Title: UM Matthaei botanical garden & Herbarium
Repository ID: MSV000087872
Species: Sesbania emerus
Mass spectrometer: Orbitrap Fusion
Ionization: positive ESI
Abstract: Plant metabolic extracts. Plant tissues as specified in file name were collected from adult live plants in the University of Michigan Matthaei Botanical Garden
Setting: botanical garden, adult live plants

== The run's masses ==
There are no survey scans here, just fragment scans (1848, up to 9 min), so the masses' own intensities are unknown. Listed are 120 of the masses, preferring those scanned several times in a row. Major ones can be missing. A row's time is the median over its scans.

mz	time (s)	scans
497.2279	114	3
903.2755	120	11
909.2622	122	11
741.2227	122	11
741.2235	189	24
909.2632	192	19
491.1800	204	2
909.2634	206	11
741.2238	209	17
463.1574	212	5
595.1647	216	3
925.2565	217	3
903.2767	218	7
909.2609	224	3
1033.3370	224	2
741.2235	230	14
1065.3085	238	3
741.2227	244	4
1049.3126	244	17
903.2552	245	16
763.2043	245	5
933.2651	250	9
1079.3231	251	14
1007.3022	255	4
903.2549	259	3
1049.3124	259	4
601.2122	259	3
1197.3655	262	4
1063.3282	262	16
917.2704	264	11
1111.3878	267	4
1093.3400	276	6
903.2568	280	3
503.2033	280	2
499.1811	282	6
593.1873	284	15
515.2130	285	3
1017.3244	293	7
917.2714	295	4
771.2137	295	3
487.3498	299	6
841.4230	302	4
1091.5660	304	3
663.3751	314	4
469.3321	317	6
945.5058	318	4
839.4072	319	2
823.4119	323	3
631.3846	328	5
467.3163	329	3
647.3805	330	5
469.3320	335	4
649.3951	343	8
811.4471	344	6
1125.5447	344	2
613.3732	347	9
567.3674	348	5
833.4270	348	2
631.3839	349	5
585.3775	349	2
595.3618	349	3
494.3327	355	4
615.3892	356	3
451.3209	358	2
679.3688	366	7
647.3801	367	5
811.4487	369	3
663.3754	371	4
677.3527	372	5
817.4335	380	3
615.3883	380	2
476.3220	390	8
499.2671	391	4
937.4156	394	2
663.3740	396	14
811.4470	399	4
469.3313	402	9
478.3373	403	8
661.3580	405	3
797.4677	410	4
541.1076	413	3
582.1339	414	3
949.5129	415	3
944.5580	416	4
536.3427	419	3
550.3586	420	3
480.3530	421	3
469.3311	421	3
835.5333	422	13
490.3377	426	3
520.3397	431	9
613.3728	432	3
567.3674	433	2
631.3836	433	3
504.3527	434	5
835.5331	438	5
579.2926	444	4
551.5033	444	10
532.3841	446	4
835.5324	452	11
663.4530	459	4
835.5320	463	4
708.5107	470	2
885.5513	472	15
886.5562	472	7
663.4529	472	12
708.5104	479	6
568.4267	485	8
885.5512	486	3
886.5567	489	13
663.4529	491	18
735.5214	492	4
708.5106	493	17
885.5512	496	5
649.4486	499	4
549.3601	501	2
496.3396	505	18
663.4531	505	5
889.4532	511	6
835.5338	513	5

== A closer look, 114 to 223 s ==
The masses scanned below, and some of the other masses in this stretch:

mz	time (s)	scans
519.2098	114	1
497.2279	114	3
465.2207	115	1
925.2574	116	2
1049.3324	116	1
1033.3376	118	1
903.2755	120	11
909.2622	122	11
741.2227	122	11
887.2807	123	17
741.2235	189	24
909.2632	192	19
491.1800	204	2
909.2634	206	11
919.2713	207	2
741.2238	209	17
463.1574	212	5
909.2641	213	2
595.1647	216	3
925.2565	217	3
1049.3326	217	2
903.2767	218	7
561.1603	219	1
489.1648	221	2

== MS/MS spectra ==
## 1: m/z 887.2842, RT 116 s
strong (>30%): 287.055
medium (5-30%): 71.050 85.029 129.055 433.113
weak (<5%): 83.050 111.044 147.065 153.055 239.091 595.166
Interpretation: [M+H]+ of C39H50O23; a weak lead is Astrasikokioside I, CC1OC(OCC2OC(Oc3c(-c4ccc(O)cc4)oc4cc(OC5OC(C)C(O)C(O)C5O)cc(O)c4c3=O)C(OC3OC(C)C(O)C(O)C3O)C(O)C2O)C(O)C(O)C1O or something close to it. Confidence 0.53. Likely class: Flavonoids.
Structure candidates for C39H50O23 [M+H]+, most likely first:
- Astrasikokioside I, CC1OC(OCC2OC(Oc3c(-c4ccc(O)cc4)oc4cc(OC5OC(C)C(O)C(O)C5O)cc(O)c4c3=O)C(OC3OC(C)C(O)C(O)C3O)C(O)C2O)C(O)C(O)C1O 0.27
- Kaempferol 3-isorhamninoside-7-rhamnoside, CC1OC(Oc2cc(O)c3c(=O)c(OC4OC(COC5OC(C)C(OC6OC(C)C(O)C(O)C6O)C(O)C5O)C(O)C(O)C4O)c(-c4ccc(O)cc4)oc3c2)C(O)C(O)C1O 0.07
- CC1OC(Oc2cc(O)c3c(=O)c(OC4OC(COC5OC(C)C(O)C(O)C5OC5OC(C)C(O)C(O)C5O)C(O)C(O)C4O)c(-c4ccc(O)cc4)oc3c2)C(O)C(O)C1O 0.04
- not listed 0.62
Peak assignments:
- 71.050 C4H7O+
- 85.029 C4H5O2+
- 129.055 C6H9O3+
- 287.055 C15H11O6+
- 433.113 C21H21O10+

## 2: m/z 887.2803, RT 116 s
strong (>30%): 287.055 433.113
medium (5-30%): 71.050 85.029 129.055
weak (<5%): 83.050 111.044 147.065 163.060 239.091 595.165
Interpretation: [M+H]+ of C39H50O23; a weak lead is Astrasikokioside I, CC1OC(OCC2OC(Oc3c(-c4ccc(O)cc4)oc4cc(OC5OC(C)C(O)C(O)C5O)cc(O)c4c3=O)C(OC3OC(C)C(O)C(O)C3O)C(O)C2O)C(O)C(O)C1O or something close to it. Confidence 0.53. Likely class: Flavonoids.
Structure candidates for C39H50O23 [M+H]+, most likely first:
- Astrasikokioside I, CC1OC(OCC2OC(Oc3c(-c4ccc(O)cc4)oc4cc(OC5OC(C)C(O)C(O)C5O)cc(O)c4c3=O)C(OC3OC(C)C(O)C(O)C3O)C(O)C2O)C(O)C(O)C1O 0.27
- Kaempferol 3-isorhamninoside-7-rhamnoside, CC1OC(Oc2cc(O)c3c(=O)c(OC4OC(COC5OC(C)C(OC6OC(C)C(O)C(O)C6O)C(O)C5O)C(O)C(O)C4O)c(-c4ccc(O)cc4)oc3c2)C(O)C(O)C1O 0.07
- CC1OC(Oc2cc(O)c3c(=O)c(OC4OC(COC5OC(C)C(O)C(O)C5OC5OC(C)C(O)C(O)C5O)C(O)C(O)C4O)c(-c4ccc(O)cc4)oc3c2)C(O)C(O)C1O 0.04
- not listed 0.62
Peak assignments:
- 71.050 C4H7O+
- 85.029 C4H5O2+
- 129.055 C6H9O3+
- 287.055 C15H11O6+
- 433.113 C21H21O10+

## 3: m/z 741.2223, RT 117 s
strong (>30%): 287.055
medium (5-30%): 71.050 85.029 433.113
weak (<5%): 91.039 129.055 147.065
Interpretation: Likely formula C33H40O19 ([M+H]+, ion C33H41O19+). Confidence 1.00. Likely class: Flavonoids.
Structure candidates for C33H40O19 [M+H]+, most likely first:
- Kaempferol-3-Glucoside-2''-Rhamnoside-7-Rhamnoside, CC1OC(Oc2cc(O)c3c(=O)c(OC4OC(CO)C(O)C(O)C4OC4OC(C)C(O)C(O)C4O)c(-c4ccc(O)cc4)oc3c2)C(O)C(O)C1O 0.16
- CC1OC(Oc2cc(O)c3c(=O)c(OC4OC(C)C(O)C(O)C4OC4OC(CO)C(O)C(O)C4O)c(-c4ccc(O)cc4)oc3c2)C(O)C(O)C1O 0.10
- CC1OC(Oc2c(-c3ccc(O)cc3)oc3cc(OC4OC(CO)C(O)C(O)C4OC4OC(C)C(O)C(O)C4O)cc(O)c3c2=O)C(O)C(O)C1O 0.09
- CC1OC(Oc2cc(O)c3c(=O)c(OC4OC(C)C(OC5OC(CO)C(O)C(O)C5O)C(O)C4O)c(-c4ccc(O)cc4)oc3c2)C(O)C(O)C1O 0.08
- not listed 0.57
Peak assignments:
- 71.050 C4H7O+
- 85.029 C4H5O2+
- 129.055 C6H9O3+
- 287.055 C15H11O6+
- 433.113 C21H21O10+

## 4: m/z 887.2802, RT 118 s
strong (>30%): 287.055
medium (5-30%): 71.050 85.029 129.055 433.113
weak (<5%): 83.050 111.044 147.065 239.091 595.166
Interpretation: [M+H]+ of C39H50O23; a weak lead is Astrasikokioside I, CC1OC(OCC2OC(Oc3c(-c4ccc(O)cc4)oc4cc(OC5OC(C)C(O)C(O)C5O)cc(O)c4c3=O)C(OC3OC(C)C(O)C(O)C3O)C(O)C2O)C(O)C(O)C1O or something close to it. Confidence 0.53.
Structure candidates for C39H50O23 [M+H]+, most likely first:
- Astrasikokioside I, CC1OC(OCC2OC(Oc3c(-c4ccc(O)cc4)oc4cc(OC5OC(C)C(O)C(O)C5O)cc(O)c4c3=O)C(OC3OC(C)C(O)C(O)C3O)C(O)C2O)C(O)C(O)C1O 0.27
- Kaempferol 3-isorhamninoside-7-rhamnoside, CC1OC(Oc2cc(O)c3c(=O)c(OC4OC(COC5OC(C)C(OC6OC(C)C(O)C(O)C6O)C(O)C5O)C(O)C(O)C4O)c(-c4ccc(O)cc4)oc3c2)C(O)C(O)C1O 0.07
- CC1OC(Oc2cc(O)c3c(=O)c(OC4OC(COC5OC(C)C(O)C(O)C5OC5OC(C)C(O)C(O)C5O)C(O)C(O)C4O)c(-c4ccc(O)cc4)oc3c2)C(O)C(O)C1O 0.04
- not listed 0.62
Peak assignments:
- 71.050 C4H7O+
- 85.029 C4H5O2+
- 129.055 C6H9O3+
- 287.055 C15H11O6+
- 433.113 C21H21O10+

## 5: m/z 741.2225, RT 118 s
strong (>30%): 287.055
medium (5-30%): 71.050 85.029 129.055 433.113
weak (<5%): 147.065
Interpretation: Likely formula C33H40O19 ([M+H]+, ion C33H41O19+). Confidence 1.00. Likely class: Flavonoids.
Structure candidates for C33H40O19 [M+H]+, most likely first:
- Kaempferol-3-Glucoside-2''-Rhamnoside-7-Rhamnoside, CC1OC(Oc2cc(O)c3c(=O)c(OC4OC(CO)C(O)C(O)C4OC4OC(C)C(O)C(O)C4O)c(-c4ccc(O)cc4)oc3c2)C(O)C(O)C1O 0.16
- CC1OC(Oc2cc(O)c3c(=O)c(OC4OC(C)C(O)C(O)C4OC4OC(CO)C(O)C(O)C4O)c(-c4ccc(O)cc4)oc3c2)C(O)C(O)C1O 0.10
- CC1OC(Oc2c(-c3ccc(O)cc3)oc3cc(OC4OC(CO)C(O)C(O)C4OC4OC(C)C(O)C(O)C4O)cc(O)c3c2=O)C(O)C(O)C1O 0.09
- CC1OC(Oc2cc(O)c3c(=O)c(OC4OC(C)C(OC5OC(CO)C(O)C(O)C5O)C(O)C4O)c(-c4ccc(O)cc4)oc3c2)C(O)C(O)C1O 0.08
- not listed 0.57
Peak assignments:
- 71.050 C4H7O+
- 85.029 C4H5O2+
- 129.055 C6H9O3+
- 287.055 C15H11O6+
- 433.113 C21H21O10+

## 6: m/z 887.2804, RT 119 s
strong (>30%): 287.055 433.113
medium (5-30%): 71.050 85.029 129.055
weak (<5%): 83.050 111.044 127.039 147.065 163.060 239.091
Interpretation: [M+H]+ of C39H50O23; a weak lead is Astrasikokioside I, CC1OC(OCC2OC(Oc3c(-c4ccc(O)cc4)oc4cc(OC5OC(C)C(O)C(O)C5O)cc(O)c4c3=O)C(OC3OC(C)C(O)C(O)C3O)C(O)C2O)C(O)C(O)C1O or something close to it. Confidence 0.53. Likely class: Flavonoids.
Structure candidates for C39H50O23 [M+H]+, most likely first:
- Astrasikokioside I, CC1OC(OCC2OC(Oc3c(-c4ccc(O)cc4)oc4cc(OC5OC(C)C(O)C(O)C5O)cc(O)c4c3=O)C(OC3OC(C)C(O)C(O)C3O)C(O)C2O)C(O)C(O)C1O 0.27
- Kaempferol 3-isorhamninoside-7-rhamnoside, CC1OC(Oc2cc(O)c3c(=O)c(OC4OC(COC5OC(C)C(OC6OC(C)C(O)C(O)C6O)C(O)C5O)C(O)C(O)C4O)c(-c4ccc(O)cc4)oc3c2)C(O)C(O)C1O 0.07
- CC1OC(Oc2cc(O)c3c(=O)c(OC4OC(COC5OC(C)C(O)C(O)C5OC5OC(C)C(O)C(O)C5O)C(O)C(O)C4O)c(-c4ccc(O)cc4)oc3c2)C(O)C(O)C1O 0.04
- not listed 0.62
Peak assignments:
- 71.050 C4H7O+
- 85.029 C4H5O2+
- 129.055 C6H9O3+
- 287.055 C15H11O6+
- 433.113 C21H21O10+

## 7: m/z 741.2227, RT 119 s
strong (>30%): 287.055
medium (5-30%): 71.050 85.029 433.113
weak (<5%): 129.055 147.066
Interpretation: Likely formula C33H40O19 ([M+H]+, ion C33H41O19+). Confidence 1.00.
Structure candidates for C33H40O19 [M+H]+, most likely first:
- Kaempferol-3-Glucoside-2''-Rhamnoside-7-Rhamnoside, CC1OC(Oc2cc(O)c3c(=O)c(OC4OC(CO)C(O)C(O)C4OC4OC(C)C(O)C(O)C4O)c(-c4ccc(O)cc4)oc3c2)C(O)C(O)C1O 0.16
- CC1OC(Oc2cc(O)c3c(=O)c(OC4OC(C)C(O)C(O)C4OC4OC(CO)C(O)C(O)C4O)c(-c4ccc(O)cc4)oc3c2)C(O)C(O)C1O 0.10
- CC1OC(Oc2c(-c3ccc(O)cc3)oc3cc(OC4OC(CO)C(O)C(O)C4OC4OC(C)C(O)C(O)C4O)cc(O)c3c2=O)C(O)C(O)C1O 0.09
- CC1OC(Oc2cc(O)c3c(=O)c(OC4OC(C)C(OC5OC(CO)C(O)C(O)C5O)C(O)C4O)c(-c4ccc(O)cc4)oc3c2)C(O)C(O)C1O 0.08
- not listed 0.57
Peak assignments:
- 71.050 C4H7O+
- 85.029 C4H5O2+
- 129.055 C6H9O3+
- 287.055 C15H11O6+
- 433.113 C21H21O10+

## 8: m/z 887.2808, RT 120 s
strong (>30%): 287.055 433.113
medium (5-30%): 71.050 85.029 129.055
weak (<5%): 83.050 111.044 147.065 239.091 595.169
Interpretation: [M+H]+ of C39H50O23; a weak lead is Astrasikokioside I, CC1OC(OCC2OC(Oc3c(-c4ccc(O)cc4)oc4cc(OC5OC(C)C(O)C(O)C5O)cc(O)c4c3=O)C(OC3OC(C)C(O)C(O)C3O)C(O)C2O)C(O)C(O)C1O or something close to it. Confidence 0.53. Likely class: Flavonoids.
Structure candidates for C39H50O23 [M+H]+, most likely first:
- Astrasikokioside I, CC1OC(OCC2OC(Oc3c(-c4ccc(O)cc4)oc4cc(OC5OC(C)C(O)C(O)C5O)cc(O)c4c3=O)C(OC3OC(C)C(O)C(O)C3O)C(O)C2O)C(O)C(O)C1O 0.27
- Kaempferol 3-isorhamninoside-7-rhamnoside, CC1OC(Oc2cc(O)c3c(=O)c(OC4OC(COC5OC(C)C(OC6OC(C)C(O)C(O)C6O)C(O)C5O)C(O)C(O)C4O)c(-c4ccc(O)cc4)oc3c2)C(O)C(O)C1O 0.07
- CC1OC(Oc2cc(O)c3c(=O)c(OC4OC(COC5OC(C)C(O)C(O)C5OC5OC(C)C(O)C(O)C5O)C(O)C(O)C4O)c(-c4ccc(O)cc4)oc3c2)C(O)C(O)C1O 0.04
- not listed 0.62
Peak assignments:
- 71.050 C4H7O+
- 85.029 C4H5O2+
- 129.055 C6H9O3+
- 287.055 C15H11O6+
- 433.113 C21H21O10+

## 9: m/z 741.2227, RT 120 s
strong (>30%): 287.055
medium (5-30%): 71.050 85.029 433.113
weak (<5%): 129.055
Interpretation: Likely formula C33H40O19 ([M+H]+, ion C33H41O19+). Confidence 1.00. Likely class: Flavonoids.
Structure candidates for C33H40O19 [M+H]+, most likely first:
- Kaempferol-3-Glucoside-2''-Rhamnoside-7-Rhamnoside, CC1OC(Oc2cc(O)c3c(=O)c(OC4OC(CO)C(O)C(O)C4OC4OC(C)C(O)C(O)C4O)c(-c4ccc(O)cc4)oc3c2)C(O)C(O)C1O 0.16
- CC1OC(Oc2cc(O)c3c(=O)c(OC4OC(C)C(O)C(O)C4OC4OC(CO)C(O)C(O)C4O)c(-c4ccc(O)cc4)oc3c2)C(O)C(O)C1O 0.10
- CC1OC(Oc2c(-c3ccc(O)cc3)oc3cc(OC4OC(CO)C(O)C(O)C4OC4OC(C)C(O)C(O)C4O)cc(O)c3c2=O)C(O)C(O)C1O 0.09
- CC1OC(Oc2cc(O)c3c(=O)c(OC4OC(C)C(OC5OC(CO)C(O)C(O)C5O)C(O)C4O)c(-c4ccc(O)cc4)oc3c2)C(O)C(O)C1O 0.08
- not listed 0.57
Peak assignments:
- 71.050 C4H7O+
- 85.029 C4H5O2+
- 129.055 C6H9O3+
- 287.055 C15H11O6+
- 433.113 C21H21O10+

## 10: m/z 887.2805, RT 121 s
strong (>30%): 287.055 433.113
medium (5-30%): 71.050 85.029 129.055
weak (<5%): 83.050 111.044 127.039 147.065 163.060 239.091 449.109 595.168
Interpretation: [M+H]+ of C39H50O23; a weak lead is Astrasikokioside I, CC1OC(OCC2OC(Oc3c(-c4ccc(O)cc4)oc4cc(OC5OC(C)C(O)C(O)C5O)cc(O)c4c3=O)C(OC3OC(C)C(O)C(O)C3O)C(O)C2O)C(O)C(O)C1O or something close to it. Confidence 0.53. Likely class: Flavonoids.
Structure candidates for C39H50O23 [M+H]+, most likely first:
- Astrasikokioside I, CC1OC(OCC2OC(Oc3c(-c4ccc(O)cc4)oc4cc(OC5OC(C)C(O)C(O)C5O)cc(O)c4c3=O)C(OC3OC(C)C(O)C(O)C3O)C(O)C2O)C(O)C(O)C1O 0.27
- Kaempferol 3-isorhamninoside-7-rhamnoside, CC1OC(Oc2cc(O)c3c(=O)c(OC4OC(COC5OC(C)C(OC6OC(C)C(O)C(O)C6O)C(O)C5O)C(O)C(O)C4O)c(-c4ccc(O)cc4)oc3c2)C(O)C(O)C1O 0.07
- CC1OC(Oc2cc(O)c3c(=O)c(OC4OC(COC5OC(C)C(O)C(O)C5OC5OC(C)C(O)C(O)C5O)C(O)C(O)C4O)c(-c4ccc(O)cc4)oc3c2)C(O)C(O)C1O 0.04
- not listed 0.62
Peak assignments:
- 71.050 C4H7O+
- 85.029 C4H5O2+
- 129.055 C6H9O3+
- 287.055 C15H11O6+
- 433.113 C21H21O10+

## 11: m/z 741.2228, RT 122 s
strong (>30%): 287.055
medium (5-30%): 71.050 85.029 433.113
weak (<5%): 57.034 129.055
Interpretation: Likely formula C33H40O19 ([M+H]+, ion C33H41O19+). Confidence 1.00. Likely class: Flavonoids.
Structure candidates for C33H40O19 [M+H]+, most likely first:
- Kaempferol-3-Glucoside-2''-Rhamnoside-7-Rhamnoside, CC1OC(Oc2cc(O)c3c(=O)c(OC4OC(CO)C(O)C(O)C4OC4OC(C)C(O)C(O)C4O)c(-c4ccc(O)cc4)oc3c2)C(O)C(O)C1O 0.16
- CC1OC(Oc2cc(O)c3c(=O)c(OC4OC(C)C(O)C(O)C4OC4OC(CO)C(O)C(O)C4O)c(-c4ccc(O)cc4)oc3c2)C(O)C(O)C1O 0.10
- CC1OC(Oc2c(-c3ccc(O)cc3)oc3cc(OC4OC(CO)C(O)C(O)C4OC4OC(C)C(O)C(O)C4O)cc(O)c3c2=O)C(O)C(O)C1O 0.09
- CC1OC(Oc2cc(O)c3c(=O)c(OC4OC(C)C(OC5OC(CO)C(O)C(O)C5O)C(O)C4O)c(-c4ccc(O)cc4)oc3c2)C(O)C(O)C1O 0.08
- not listed 0.57
Peak assignments:
- 71.050 C4H7O+
- 85.029 C4H5O2+
- 129.055 C6H9O3+
- 287.055 C15H11O6+
- 433.113 C21H21O10+

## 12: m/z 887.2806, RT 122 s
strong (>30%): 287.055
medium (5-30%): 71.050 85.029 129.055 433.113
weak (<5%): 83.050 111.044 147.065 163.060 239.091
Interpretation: [M+H]+ of C39H50O23; a weak lead is Astrasikokioside I, CC1OC(OCC2OC(Oc3c(-c4ccc(O)cc4)oc4cc(OC5OC(C)C(O)C(O)C5O)cc(O)c4c3=O)C(OC3OC(C)C(O)C(O)C3O)C(O)C2O)C(O)C(O)C1O or something close to it. Confidence 0.53. Likely class: Flavonoids.
Structure candidates for C39H50O23 [M+H]+, most likely first:
- Astrasikokioside I, CC1OC(OCC2OC(Oc3c(-c4ccc(O)cc4)oc4cc(OC5OC(C)C(O)C(O)C5O)cc(O)c4c3=O)C(OC3OC(C)C(O)C(O)C3O)C(O)C2O)C(O)C(O)C1O 0.27
- Kaempferol 3-isorhamninoside-7-rhamnoside, CC1OC(Oc2cc(O)c3c(=O)c(OC4OC(COC5OC(C)C(OC6OC(C)C(O)C(O)C6O)C(O)C5O)C(O)C(O)C4O)c(-c4ccc(O)cc4)oc3c2)C(O)C(O)C1O 0.07
- CC1OC(Oc2cc(O)c3c(=O)c(OC4OC(COC5OC(C)C(O)C(O)C5OC5OC(C)C(O)C(O)C5O)C(O)C(O)C4O)c(-c4ccc(O)cc4)oc3c2)C(O)C(O)C1O 0.04
- not listed 0.62
Peak assignments:
- 71.050 C4H7O+
- 85.029 C4H5O2+
- 129.055 C6H9O3+
- 287.055 C15H11O6+
- 433.113 C21H21O10+

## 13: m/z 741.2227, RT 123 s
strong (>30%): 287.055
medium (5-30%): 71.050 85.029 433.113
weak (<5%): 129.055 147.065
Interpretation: Likely formula C33H40O19 ([M+H]+, ion C33H41O19+). Confidence 1.00. Likely class: Flavonoids.
Structure candidates for C33H40O19 [M+H]+, most likely first:
- Kaempferol-3-Glucoside-2''-Rhamnoside-7-Rhamnoside, CC1OC(Oc2cc(O)c3c(=O)c(OC4OC(CO)C(O)C(O)C4OC4OC(C)C(O)C(O)C4O)c(-c4ccc(O)cc4)oc3c2)C(O)C(O)C1O 0.16
- CC1OC(Oc2cc(O)c3c(=O)c(OC4OC(C)C(O)C(O)C4OC4OC(CO)C(O)C(O)C4O)c(-c4ccc(O)cc4)oc3c2)C(O)C(O)C1O 0.10
- CC1OC(Oc2c(-c3ccc(O)cc3)oc3cc(OC4OC(CO)C(O)C(O)C4OC4OC(C)C(O)C(O)C4O)cc(O)c3c2=O)C(O)C(O)C1O 0.09
- CC1OC(Oc2cc(O)c3c(=O)c(OC4OC(C)C(OC5OC(CO)C(O)C(O)C5O)C(O)C4O)c(-c4ccc(O)cc4)oc3c2)C(O)C(O)C1O 0.08
- not listed 0.57
Peak assignments:
- 71.050 C4H7O+
- 85.029 C4H5O2+
- 129.055 C6H9O3+
- 287.055 C15H11O6+
- 433.113 C21H21O10+

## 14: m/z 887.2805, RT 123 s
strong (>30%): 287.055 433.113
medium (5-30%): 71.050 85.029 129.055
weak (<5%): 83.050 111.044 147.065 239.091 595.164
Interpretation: [M+H]+ of C39H50O23; a weak lead is Astrasikokioside I, CC1OC(OCC2OC(Oc3c(-c4ccc(O)cc4)oc4cc(OC5OC(C)C(O)C(O)C5O)cc(O)c4c3=O)C(OC3OC(C)C(O)C(O)C3O)C(O)C2O)C(O)C(O)C1O or something close to it. Confidence 0.53. Likely class: Flavonoids.
Structure candidates for C39H50O23 [M+H]+, most likely first:
- Astrasikokioside I, CC1OC(OCC2OC(Oc3c(-c4ccc(O)cc4)oc4cc(OC5OC(C)C(O)C(O)C5O)cc(O)c4c3=O)C(OC3OC(C)C(O)C(O)C3O)C(O)C2O)C(O)C(O)C1O 0.27
- Kaempferol 3-isorhamninoside-7-rhamnoside, CC1OC(Oc2cc(O)c3c(=O)c(OC4OC(COC5OC(C)C(OC6OC(C)C(O)C(O)C6O)C(O)C5O)C(O)C(O)C4O)c(-c4ccc(O)cc4)oc3c2)C(O)C(O)C1O 0.07
- CC1OC(Oc2cc(O)c3c(=O)c(OC4OC(COC5OC(C)C(O)C(O)C5OC5OC(C)C(O)C(O)C5O)C(O)C(O)C4O)c(-c4ccc(O)cc4)oc3c2)C(O)C(O)C1O 0.04
- not listed 0.62
Peak assignments:
- 71.050 C4H7O+
- 85.029 C4H5O2+
- 129.055 C6H9O3+
- 287.055 C15H11O6+
- 433.113 C21H21O10+

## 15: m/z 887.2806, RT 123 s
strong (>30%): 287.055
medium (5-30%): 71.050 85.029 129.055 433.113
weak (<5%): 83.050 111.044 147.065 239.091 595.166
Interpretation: [M+H]+ of C39H50O23; a weak lead is Astrasikokioside I, CC1OC(OCC2OC(Oc3c(-c4ccc(O)cc4)oc4cc(OC5OC(C)C(O)C(O)C5O)cc(O)c4c3=O)C(OC3OC(C)C(O)C(O)C3O)C(O)C2O)C(O)C(O)C1O or something close to it. Confidence 0.53. Likely class: Flavonoids.
Structure candidates for C39H50O23 [M+H]+, most likely first:
- Astrasikokioside I, CC1OC(OCC2OC(Oc3c(-c4ccc(O)cc4)oc4cc(OC5OC(C)C(O)C(O)C5O)cc(O)c4c3=O)C(OC3OC(C)C(O)C(O)C3O)C(O)C2O)C(O)C(O)C1O 0.27
- Kaempferol 3-isorhamninoside-7-rhamnoside, CC1OC(Oc2cc(O)c3c(=O)c(OC4OC(COC5OC(C)C(OC6OC(C)C(O)C(O)C6O)C(O)C5O)C(O)C(O)C4O)c(-c4ccc(O)cc4)oc3c2)C(O)C(O)C1O 0.07
- CC1OC(Oc2cc(O)c3c(=O)c(OC4OC(COC5OC(C)C(O)C(O)C5OC5OC(C)C(O)C(O)C5O)C(O)C(O)C4O)c(-c4ccc(O)cc4)oc3c2)C(O)C(O)C1O 0.04
- not listed 0.62
Peak assignments:
- 71.050 C4H7O+
- 85.029 C4H5O2+
- 129.055 C6H9O3+
- 287.055 C15H11O6+
- 433.113 C21H21O10+

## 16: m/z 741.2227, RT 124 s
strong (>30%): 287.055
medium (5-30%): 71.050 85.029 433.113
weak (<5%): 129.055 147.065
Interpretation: Likely formula C33H40O19 ([M+H]+, ion C33H41O19+). Confidence 1.00.
Structure candidates for C33H40O19 [M+H]+, most likely first:
- Kaempferol-3-Glucoside-2''-Rhamnoside-7-Rhamnoside, CC1OC(Oc2cc(O)c3c(=O)c(OC4OC(CO)C(O)C(O)C4OC4OC(C)C(O)C(O)C4O)c(-c4ccc(O)cc4)oc3c2)C(O)C(O)C1O 0.16
- CC1OC(Oc2cc(O)c3c(=O)c(OC4OC(C)C(O)C(O)C4OC4OC(CO)C(O)C(O)C4O)c(-c4ccc(O)cc4)oc3c2)C(O)C(O)C1O 0.10
- CC1OC(Oc2c(-c3ccc(O)cc3)oc3cc(OC4OC(CO)C(O)C(O)C4OC4OC(C)C(O)C(O)C4O)cc(O)c3c2=O)C(O)C(O)C1O 0.09
- CC1OC(Oc2cc(O)c3c(=O)c(OC4OC(C)C(OC5OC(CO)C(O)C(O)C5O)C(O)C4O)c(-c4ccc(O)cc4)oc3c2)C(O)C(O)C1O 0.08
- not listed 0.57
Peak assignments:
- 71.050 C4H7O+
- 85.029 C4H5O2+
- 129.055 C6H9O3+
- 287.055 C15H11O6+
- 433.113 C21H21O10+

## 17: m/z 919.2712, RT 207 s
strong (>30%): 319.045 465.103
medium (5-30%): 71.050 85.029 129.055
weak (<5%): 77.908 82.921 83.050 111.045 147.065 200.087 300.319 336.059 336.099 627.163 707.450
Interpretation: Level 3: related to the [M+H]+ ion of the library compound, COc1c(OC2OC(C)C(O)C(O)C2O)cc2oc(-c3ccc(O)cc3)c(OC3OC(COC4OC(C)C(O)C(O)C4O)C(O)C(O)C3OC3OC(C)C(O)C(O)C3O)c(=O)c2c1O, with +O -CH2 (+1.9793 Da). Likely C39H50O25, observed as [M+H]+. The formula is firmer than the structure.
Peak assignments:
- 71.050 C4H7O+
- 83.050 C5H7O+
- 85.029 C4H5O2+
- 129.055 C6H9O3+
- 147.065 C6H11O4+
- 319.045 C15H11O8+
- 465.103 C21H21O12+

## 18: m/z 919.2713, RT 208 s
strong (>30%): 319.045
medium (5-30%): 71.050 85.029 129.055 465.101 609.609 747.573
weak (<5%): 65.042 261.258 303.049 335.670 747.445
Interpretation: Likely formula C39H50O25 ([M+H]+, ion C39H51O25+). Confidence 0.98. Likely class: Flavonoids.
Peak assignments:
- 71.050 C4H7O+
- 85.029 C4H5O2+
- 129.055 C6H9O3+
- 261.258 C19H33+
- 303.049 C15H11O7+
- 319.045 C15H11O8+
- 465.101 C21H21O12+

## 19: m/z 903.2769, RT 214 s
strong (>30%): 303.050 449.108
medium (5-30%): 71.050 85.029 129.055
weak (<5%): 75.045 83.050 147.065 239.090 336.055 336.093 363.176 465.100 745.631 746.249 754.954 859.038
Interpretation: [M+H]+ of C39H50O24: CC1OC(OCC2OC(Oc3c(-c4ccc(O)cc4)oc4cc(OC5OC(CO)C(O)C(O)C5OC5OC(C)C(O)C(O)C5O)cc(O)c4c3=O)C(O)C(O)C2O)C(O)C(O)C1O, or an isomer much like it. Confidence 0.96. Likely class: Flavonoids.
Peak assignments:
- 71.050 C4H7O+
- 85.029 C4H5O2+
- 129.055 C6H9O3+
- 303.050 C15H11O7+
- 449.108 C21H21O11+

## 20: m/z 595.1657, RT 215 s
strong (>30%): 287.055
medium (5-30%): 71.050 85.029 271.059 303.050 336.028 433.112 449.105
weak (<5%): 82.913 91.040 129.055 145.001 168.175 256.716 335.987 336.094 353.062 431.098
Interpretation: Ion formula C27H31O15+; adduct and structure open. Confidence 1.00. Likely class: Flavonoids.
Peak assignments:
- 71.050 C4H7O+
- 85.029 C4H5O2+
- 129.055 C6H9O3+
- 271.059 C15H11O5+
- 287.055 C15H11O6+
- 303.050 C15H11O7+
- 433.112 C21H21O10+

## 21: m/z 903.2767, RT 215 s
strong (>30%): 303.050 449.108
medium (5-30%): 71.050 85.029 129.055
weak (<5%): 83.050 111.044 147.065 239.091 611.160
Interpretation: [M+H]+ of C39H50O24: CC1OC(OCC2OC(Oc3c(-c4ccc(O)cc4)oc4cc(OC5OC(CO)C(O)C(O)C5OC5OC(C)C(O)C(O)C5O)cc(O)c4c3=O)C(O)C(O)C2O)C(O)C(O)C1O, or an isomer much like it. Confidence 0.96. Likely class: Flavonoids.
Peak assignments:
- 71.050 C4H7O+
- 85.029 C4H5O2+
- 129.055 C6H9O3+
- 303.050 C15H11O7+
- 449.108 C21H21O11+

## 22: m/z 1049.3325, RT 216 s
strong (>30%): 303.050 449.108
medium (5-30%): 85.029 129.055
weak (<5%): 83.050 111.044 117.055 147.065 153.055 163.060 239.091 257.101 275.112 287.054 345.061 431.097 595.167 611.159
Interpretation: Ion formula C45H61O28+; adduct and structure open. Confidence 0.98.
Peak assignments:
- 85.029 C4H5O2+
- 129.055 C6H9O3+
- 303.050 C15H11O7+
- 449.108 C21H21O11+

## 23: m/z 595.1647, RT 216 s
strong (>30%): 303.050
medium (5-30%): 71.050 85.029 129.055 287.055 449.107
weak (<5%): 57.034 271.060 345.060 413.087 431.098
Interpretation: Putatively Quercetin-3,7-O-alpha-L-dirhamnopyranoside (C27H30O15, [M+H]+): CC1OC(Oc2cc(O)c3c(=O)c(OC4OC(C)C(O)C(O)C4O)c(-c4ccc(O)c(O)c4)oc3c2)C(O)C(O)C1O Regioisomers cannot be ruled out by MS2. Compound class: Flavonoids.
Peak assignments:
- 71.050 C4H7O+
- 85.029 C4H5O2+
- 129.055 C6H9O3+
- 287.055 C15H11O6+
- 303.050 C15H11O7+
- 449.107 C21H21O11+

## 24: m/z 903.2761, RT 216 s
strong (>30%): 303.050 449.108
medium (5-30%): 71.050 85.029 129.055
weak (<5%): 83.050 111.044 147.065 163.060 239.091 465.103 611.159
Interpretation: [M+H]+ of C39H50O24: CC1OC(OCC2OC(Oc3c(-c4ccc(O)cc4)oc4cc(OC5OC(CO)C(O)C(O)C5OC5OC(C)C(O)C(O)C5O)cc(O)c4c3=O)C(O)C(O)C2O)C(O)C(O)C1O, or an isomer much like it. Confidence 0.96. Likely class: Flavonoids.
Peak assignments:
- 71.050 C4H7O+
- 85.029 C4H5O2+
- 129.055 C6H9O3+
- 303.050 C15H11O7+
- 449.108 C21H21O11+

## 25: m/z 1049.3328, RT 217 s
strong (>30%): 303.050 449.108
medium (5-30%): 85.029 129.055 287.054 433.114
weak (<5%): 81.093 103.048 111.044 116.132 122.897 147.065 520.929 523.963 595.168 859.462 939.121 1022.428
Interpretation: Likely formula C45H60O28 ([M+H]+, ion C45H61O28+). Confidence 0.93. Likely class: Flavonoids.
Structure candidates for C45H60O28 [M+H]+, most likely first:
- CC1OC(OCC2OC(Oc3c(-c4ccc(O)c(O)c4)oc4cc(OC5OC(C)C(O)C(O)C5O)cc(O)c4c3=O)C(OC3OC(C)C(O)C(OC4OC(C)C(O)C(O)C4O)C3O)C(O)C2O)C(O)C(O)C1O 0.18
- CC1OC(Oc2cc(O)c3c(=O)c(OC4OC(COC5OC(C)C(O)C(OC6OC(C)C(O)C(O)C6O)C5O)C(O)C(O)C4OC4OC(C)C(O)C(O)C4O)c(-c4ccc(O)c(O)c4)oc3c2)C(O)C(O)C1O 0.04
- not listed 0.78
Peak assignments:
- 85.029 C4H5O2+
- 129.055 C6H9O3+
- 287.054 C15H11O6+
- 303.050 C15H11O7+
- 433.114 C21H21O10+
- 449.108 C21H21O11+

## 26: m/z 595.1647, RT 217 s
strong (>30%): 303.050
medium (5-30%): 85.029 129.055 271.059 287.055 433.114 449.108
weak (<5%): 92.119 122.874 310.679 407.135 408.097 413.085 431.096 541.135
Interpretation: Putatively Quercetin-3,7-O-alpha-L-dirhamnopyranoside (C27H30O15, [M+H]+): CC1OC(Oc2cc(O)c3c(=O)c(OC4OC(C)C(O)C(O)C4O)c(-c4ccc(O)c(O)c4)oc3c2)C(O)C(O)C1O A positional isomer or stereoisomer could give the same spectrum. Class: Phenylpropanoids and polyketides / Flavonoids.
Peak assignments:
- 85.029 C4H5O2+
- 129.055 C6H9O3+
- 287.055 C15H11O6+
- 303.050 C15H11O7+
- 433.114 C21H21O10+
- 449.108 C21H21O11+

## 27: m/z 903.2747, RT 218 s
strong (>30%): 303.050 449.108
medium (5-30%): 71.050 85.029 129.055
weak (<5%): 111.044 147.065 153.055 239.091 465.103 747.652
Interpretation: [M+H]+ of C39H50O24: CC1OC(OCC2OC(Oc3c(-c4ccc(O)cc4)oc4cc(OC5OC(CO)C(O)C(O)C5OC5OC(C)C(O)C(O)C5O)cc(O)c4c3=O)C(O)C(O)C2O)C(O)C(O)C1O, or an isomer much like it. Confidence 0.96. Likely class: Flavonoids.
Peak assignments:
- 71.050 C4H7O+
- 85.029 C4H5O2+
- 129.055 C6H9O3+
- 303.050 C15H11O7+
- 449.108 C21H21O11+

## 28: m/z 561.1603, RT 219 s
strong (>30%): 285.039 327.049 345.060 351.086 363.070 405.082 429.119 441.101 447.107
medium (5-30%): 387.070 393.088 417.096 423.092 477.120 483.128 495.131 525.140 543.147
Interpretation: Likely formula C27H28O13 ([M+H]+, ion C27H29O13+). Confidence 0.77.
Peak assignments:
- 285.039 C15H9O6+
- 327.049 C17H11O7+
- 345.060 C17H13O8+
- 351.086 C20H15O6+
- 363.070 C17H15O9+
- 387.070 C19H15O9+
- 405.082 C19H17O10+
- 417.096 C24H17O7+
- 423.092 C19H19O11+
- 429.119 C22H21O9+
- 441.101 C19H21O12+
- 447.107 C25H19O8+
- 477.120 C26H21O9+
- 483.128 C25H23O10+ loss of C2H6O3
- 525.140 C27H25O11+ loss of 2 H2O

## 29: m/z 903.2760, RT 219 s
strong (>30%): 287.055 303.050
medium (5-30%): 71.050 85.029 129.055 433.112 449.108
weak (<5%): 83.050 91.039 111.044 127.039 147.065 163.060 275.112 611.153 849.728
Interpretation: [M+H]+ of C39H50O24: CC1OC(OCC2OC(Oc3c(-c4ccc(O)cc4)oc4cc(OC5OC(CO)C(O)C(O)C5OC5OC(C)C(O)C(O)C5O)cc(O)c4c3=O)C(O)C(O)C2O)C(O)C(O)C1O, or an isomer much like it. Confidence 0.95. Likely class: Flavonoids.
Peak assignments:
- 71.050 C4H7O+
- 85.029 C4H5O2+
- 129.055 C6H9O3+
- 287.055 C15H11O6+
- 303.050 C15H11O7+
- 433.112 C21H21O10+
- 449.108 C21H21O11+

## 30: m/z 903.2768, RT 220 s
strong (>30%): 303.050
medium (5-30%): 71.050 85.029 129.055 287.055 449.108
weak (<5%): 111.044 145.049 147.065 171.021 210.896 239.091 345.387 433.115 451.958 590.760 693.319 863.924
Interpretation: [M+H]+ of C39H50O24: CC1OC(OCC2OC(Oc3c(-c4ccc(O)cc4)oc4cc(OC5OC(CO)C(O)C(O)C5OC5OC(C)C(O)C(O)C5O)cc(O)c4c3=O)C(O)C(O)C2O)C(O)C(O)C1O, or an isomer much like it. Confidence 0.96. Likely class: Flavonoids.
Peak assignments:
- 71.050 C4H7O+
- 85.029 C4H5O2+
- 129.055 C6H9O3+
- 287.055 C15H11O6+
- 303.050 C15H11O7+
- 449.108 C21H21O11+

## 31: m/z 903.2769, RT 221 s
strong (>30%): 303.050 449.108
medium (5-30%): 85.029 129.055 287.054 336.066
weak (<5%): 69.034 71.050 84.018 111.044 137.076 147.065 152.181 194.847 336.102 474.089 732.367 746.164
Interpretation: [M+H]+ of C39H50O24: CC1OC(OCC2OC(Oc3c(-c4ccc(O)cc4)oc4cc(OC5OC(CO)C(O)C(O)C5OC5OC(C)C(O)C(O)C5O)cc(O)c4c3=O)C(O)C(O)C2O)C(O)C(O)C1O, or an isomer much like it. Confidence 0.95. Likely class: Flavonoids.
Peak assignments:
- 71.050 C4H7O+
- 85.029 C4H5O2+
- 129.055 C6H9O3+
- 147.065 C6H11O4+
- 287.054 C15H11O6+
- 303.050 C15H11O7+
- 449.108 C21H21O11+

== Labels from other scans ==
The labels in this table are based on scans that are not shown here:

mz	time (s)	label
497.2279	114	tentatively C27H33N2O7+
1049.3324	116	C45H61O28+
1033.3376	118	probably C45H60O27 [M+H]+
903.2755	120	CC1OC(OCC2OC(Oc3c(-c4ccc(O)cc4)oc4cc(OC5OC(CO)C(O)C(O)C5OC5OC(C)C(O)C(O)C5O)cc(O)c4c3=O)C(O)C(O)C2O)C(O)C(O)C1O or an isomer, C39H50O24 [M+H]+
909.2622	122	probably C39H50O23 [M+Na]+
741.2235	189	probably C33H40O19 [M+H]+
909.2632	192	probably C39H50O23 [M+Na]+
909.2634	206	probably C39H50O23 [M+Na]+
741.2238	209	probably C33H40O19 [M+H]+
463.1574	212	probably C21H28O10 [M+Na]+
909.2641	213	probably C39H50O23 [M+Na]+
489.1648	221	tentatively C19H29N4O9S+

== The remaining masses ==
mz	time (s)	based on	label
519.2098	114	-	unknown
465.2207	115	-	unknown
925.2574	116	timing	probably [M+Na]+ of the molecule that gives 903.2755 (C39H50O24)
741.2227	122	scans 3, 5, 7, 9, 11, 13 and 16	probably C33H40O19 [M+H]+
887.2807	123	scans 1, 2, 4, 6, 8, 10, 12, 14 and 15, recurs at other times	tentatively Astrasikokioside I or an isomer, C39H50O23 [M+H]+ (perhaps background, or a peak's tail)
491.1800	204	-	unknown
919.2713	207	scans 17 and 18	probably C39H50O25 [M+H]+
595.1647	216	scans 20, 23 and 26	putatively Quercetin-3,7-O-alpha-L-dirhamnopyranoside or an isomer, C27H30O15 [M+H]+
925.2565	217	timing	probably [M+Na]+ of the molecule that gives 903.2767 (C39H50O24)
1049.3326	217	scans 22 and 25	probably C45H60O28 [M+H]+
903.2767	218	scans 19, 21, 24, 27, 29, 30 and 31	CC1OC(OCC2OC(Oc3c(-c4ccc(O)cc4)oc4cc(OC5OC(CO)C(O)C(O)C5OC5OC(C)C(O)C(O)C5O)cc(O)c4c3=O)C(O)C(O)C2O)C(O)C(O)C1O or an isomer, C39H50O24 [M+H]+
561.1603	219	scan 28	probably C27H28O13 [M+H]+

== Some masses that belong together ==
- At 120 s, 2 masses probably come from one molecule, CC1OC(OCC2OC(Oc3c(-c4ccc(O)cc4)oc4cc(OC5OC(CO)C(O)C(O)C5OC5OC(C)C(O)C(O)C5O)cc(O)c4c3=O)C(O)C(O)C2O)C(O)C(O)C1O or an isomer (C39H50O24): 903.2755 [M+H]+ and 925.2574 [M+Na]+.
- At 218 s, 2 masses probably come from one molecule, CC1OC(OCC2OC(Oc3c(-c4ccc(O)cc4)oc4cc(OC5OC(CO)C(O)C(O)C5OC5OC(C)C(O)C(O)C5O)cc(O)c4c3=O)C(O)C(O)C2O)C(O)C(O)C1O or an isomer (C39H50O24): 903.2767 [M+H]+ and 925.2565 [M+Na]+.